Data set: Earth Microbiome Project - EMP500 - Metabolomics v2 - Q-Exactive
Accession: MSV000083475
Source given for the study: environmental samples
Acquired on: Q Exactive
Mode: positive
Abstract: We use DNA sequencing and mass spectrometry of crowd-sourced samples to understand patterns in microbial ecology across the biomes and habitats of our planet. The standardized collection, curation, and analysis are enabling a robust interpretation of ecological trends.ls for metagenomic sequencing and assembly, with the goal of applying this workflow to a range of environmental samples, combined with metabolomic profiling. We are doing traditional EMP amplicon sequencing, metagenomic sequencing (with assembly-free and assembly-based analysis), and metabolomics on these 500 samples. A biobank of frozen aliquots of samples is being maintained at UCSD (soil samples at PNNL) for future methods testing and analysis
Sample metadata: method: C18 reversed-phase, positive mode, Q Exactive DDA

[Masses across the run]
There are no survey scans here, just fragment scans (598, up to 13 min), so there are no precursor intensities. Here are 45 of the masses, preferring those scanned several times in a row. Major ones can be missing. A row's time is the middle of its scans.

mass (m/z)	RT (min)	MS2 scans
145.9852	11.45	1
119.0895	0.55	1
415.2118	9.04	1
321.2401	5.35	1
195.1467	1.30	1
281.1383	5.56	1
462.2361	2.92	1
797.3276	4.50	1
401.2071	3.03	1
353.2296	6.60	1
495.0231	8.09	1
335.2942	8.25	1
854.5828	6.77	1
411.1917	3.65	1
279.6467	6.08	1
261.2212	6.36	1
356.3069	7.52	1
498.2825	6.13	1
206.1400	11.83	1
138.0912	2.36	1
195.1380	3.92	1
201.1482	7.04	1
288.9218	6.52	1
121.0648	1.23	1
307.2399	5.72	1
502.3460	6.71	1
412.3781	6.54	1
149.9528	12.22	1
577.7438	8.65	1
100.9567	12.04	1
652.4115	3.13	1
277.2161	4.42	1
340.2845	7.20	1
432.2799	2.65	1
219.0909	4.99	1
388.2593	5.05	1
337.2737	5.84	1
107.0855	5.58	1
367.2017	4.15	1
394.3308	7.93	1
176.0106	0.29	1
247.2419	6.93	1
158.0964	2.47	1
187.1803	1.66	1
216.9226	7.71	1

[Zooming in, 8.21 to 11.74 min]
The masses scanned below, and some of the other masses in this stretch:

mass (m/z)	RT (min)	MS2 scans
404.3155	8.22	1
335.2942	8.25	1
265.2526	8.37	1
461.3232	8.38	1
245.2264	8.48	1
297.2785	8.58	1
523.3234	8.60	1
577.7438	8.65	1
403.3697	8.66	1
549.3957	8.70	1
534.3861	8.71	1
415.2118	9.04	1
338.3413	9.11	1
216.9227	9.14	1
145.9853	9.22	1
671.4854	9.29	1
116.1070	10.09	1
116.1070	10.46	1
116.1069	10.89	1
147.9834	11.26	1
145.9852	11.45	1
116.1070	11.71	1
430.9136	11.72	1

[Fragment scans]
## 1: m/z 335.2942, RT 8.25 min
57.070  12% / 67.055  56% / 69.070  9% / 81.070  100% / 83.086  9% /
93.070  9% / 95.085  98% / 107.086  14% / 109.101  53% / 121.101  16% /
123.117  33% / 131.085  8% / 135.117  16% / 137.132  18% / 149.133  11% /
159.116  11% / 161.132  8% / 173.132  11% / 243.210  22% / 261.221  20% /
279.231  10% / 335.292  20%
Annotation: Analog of FA 18:3 ethyl ester; mass difference +28.0313, +C2H4. (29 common, 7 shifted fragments) Ion C22H39O2+, neutral C22H38O2. Probably C2H4 more (chain two carbons longer, or two methyls); the site is not known.
Fragment ions: 57.070 = C4H9+; 67.055 = C5H7+; 69.070 = C5H9+; 81.070 = C6H9+; 83.086 = C6H11+; 93.070 = C7H9+; 95.085 = C7H11+; 107.086 = C8H11+; 109.101 = C8H13+; 121.101 = C9H13+; 123.117 = C9H15+; 131.085 = C10H11+; 135.117 = C10H15+; 137.132 = C10H17+; 149.133 = C11H17+; 159.116 = C12H15+; 161.132 = C12H17+; 173.132 = C13H17+; 261.221 = C18H29O+; 335.292 = C22H39O2+ (precursor)

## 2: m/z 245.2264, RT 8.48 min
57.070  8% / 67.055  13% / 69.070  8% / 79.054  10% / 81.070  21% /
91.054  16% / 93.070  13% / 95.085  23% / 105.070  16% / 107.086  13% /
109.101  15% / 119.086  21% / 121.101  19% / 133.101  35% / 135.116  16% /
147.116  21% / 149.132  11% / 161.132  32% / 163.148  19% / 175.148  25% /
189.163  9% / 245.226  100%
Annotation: The ion is C18H29+. Estimated probability 1.00.
Fragment ions: 57.070 = C4H9+; 67.055 = C5H7+; 69.070 = C5H9+; 79.054 = C6H7+; 81.070 = C6H9+; 91.054 = C7H7+; 93.070 = C7H9+; 95.085 = C7H11+; 105.070 = C8H9+; 107.086 = C8H11+; 109.101 = C8H13+; 119.086 = C9H11+; 121.101 = C9H13+; 133.101 = C10H13+; 135.116 = C10H15+; 147.116 = C11H15+; 149.132 = C11H17+; 161.132 = C12H17+; 163.148 = C12H19+; 175.148 = C13H19+; 189.163 = C14H21+; 245.226 = C18H29+ (precursor)

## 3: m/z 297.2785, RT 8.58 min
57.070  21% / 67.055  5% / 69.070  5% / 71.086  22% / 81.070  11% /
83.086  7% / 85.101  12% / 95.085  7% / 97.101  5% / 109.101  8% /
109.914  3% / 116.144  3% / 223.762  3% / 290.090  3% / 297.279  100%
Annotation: The ion is C19H37O2+. Estimated probability 1.00.
Fragment ions: 57.070 = C4H9+; 67.055 = C5H7+; 69.070 = C5H9+; 71.086 = C5H11+; 81.070 = C6H9+; 83.086 = C6H11+; 85.101 = C6H13+; 95.085 = C7H11+; 97.101 = C7H13+; 109.101 = C8H13+; 297.279 = C19H37O2+ (precursor)

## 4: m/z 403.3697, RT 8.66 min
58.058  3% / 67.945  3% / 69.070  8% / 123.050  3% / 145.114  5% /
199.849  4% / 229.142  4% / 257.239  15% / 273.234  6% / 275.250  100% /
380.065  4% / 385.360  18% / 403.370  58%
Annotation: The ion is C24H52O2P+. Estimated probability 0.99. Likely class: Fatty Acyls.

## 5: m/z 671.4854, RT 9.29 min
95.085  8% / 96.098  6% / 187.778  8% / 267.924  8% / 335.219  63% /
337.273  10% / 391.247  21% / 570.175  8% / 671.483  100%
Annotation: Fragments with one fitting formula: 95.085 C7H11+. Formula candidates: C39H68NaO7+, score 0.35.

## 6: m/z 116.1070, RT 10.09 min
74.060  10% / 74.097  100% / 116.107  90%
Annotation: The ion is C6H14NO+. Estimated probability 1.00. Likely class: Carboxylic acids and derivatives.
Fragment ions: 74.060 = C3H8NO+; 74.097 = C4H12N+; 116.107 = C6H14NO+ (precursor)

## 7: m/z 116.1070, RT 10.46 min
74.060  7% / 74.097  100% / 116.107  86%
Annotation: The ion is C6H14NO+. Estimated probability 1.00. Likely class: Carboxylic acids and derivatives.
Fragment ions: 74.060 = C3H8NO+; 74.097 = C4H12N+; 116.107 = C6H14NO+ (precursor)

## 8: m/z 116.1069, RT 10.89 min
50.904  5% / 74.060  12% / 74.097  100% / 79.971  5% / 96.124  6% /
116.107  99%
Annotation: The ion is C6H14NO+. Estimated probability 1.00. Likely class: Carboxylic acids and derivatives.
Fragment ions: 74.060 = C3H8NO+; 74.097 = C4H12N+; 116.107 = C6H14NO+ (precursor)

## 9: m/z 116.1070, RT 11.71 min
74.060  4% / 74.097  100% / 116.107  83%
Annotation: The ion is C6H14NO+. Estimated probability 1.00. Likely class: Carboxylic acids and derivatives.
Fragment ions: 74.060 = C3H8NO+; 74.097 = C4H12N+; 116.107 = C6H14NO+ (precursor)

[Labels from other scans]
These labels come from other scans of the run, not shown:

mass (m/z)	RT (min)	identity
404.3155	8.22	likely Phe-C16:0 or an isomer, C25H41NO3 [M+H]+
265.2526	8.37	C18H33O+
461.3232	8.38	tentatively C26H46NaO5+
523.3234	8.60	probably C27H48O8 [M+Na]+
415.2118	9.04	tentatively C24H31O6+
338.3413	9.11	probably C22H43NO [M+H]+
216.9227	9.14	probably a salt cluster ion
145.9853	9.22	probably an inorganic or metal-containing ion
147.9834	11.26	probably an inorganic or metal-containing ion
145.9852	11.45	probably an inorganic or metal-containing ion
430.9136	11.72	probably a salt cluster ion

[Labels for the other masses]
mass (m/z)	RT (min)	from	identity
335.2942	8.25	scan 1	C22H39O2+
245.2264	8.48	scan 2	C18H29+
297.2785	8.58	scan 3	C19H37O2+
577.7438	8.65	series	likely an ethoxylated polymer, one of a series 44.026 Da apart in neutral mass
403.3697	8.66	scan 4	C24H52O2P+
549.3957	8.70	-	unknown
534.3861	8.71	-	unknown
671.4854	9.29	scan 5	unknown
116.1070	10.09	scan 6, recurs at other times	C6H14NO+ (perhaps background, or a peak's tail)
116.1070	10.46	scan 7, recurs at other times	C6H14NO+ (perhaps background, or a peak's tail)
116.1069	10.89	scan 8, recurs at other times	C6H14NO+ (perhaps background, or a peak's tail)
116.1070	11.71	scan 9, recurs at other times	C6H14NO+ (perhaps background, or a peak's tail)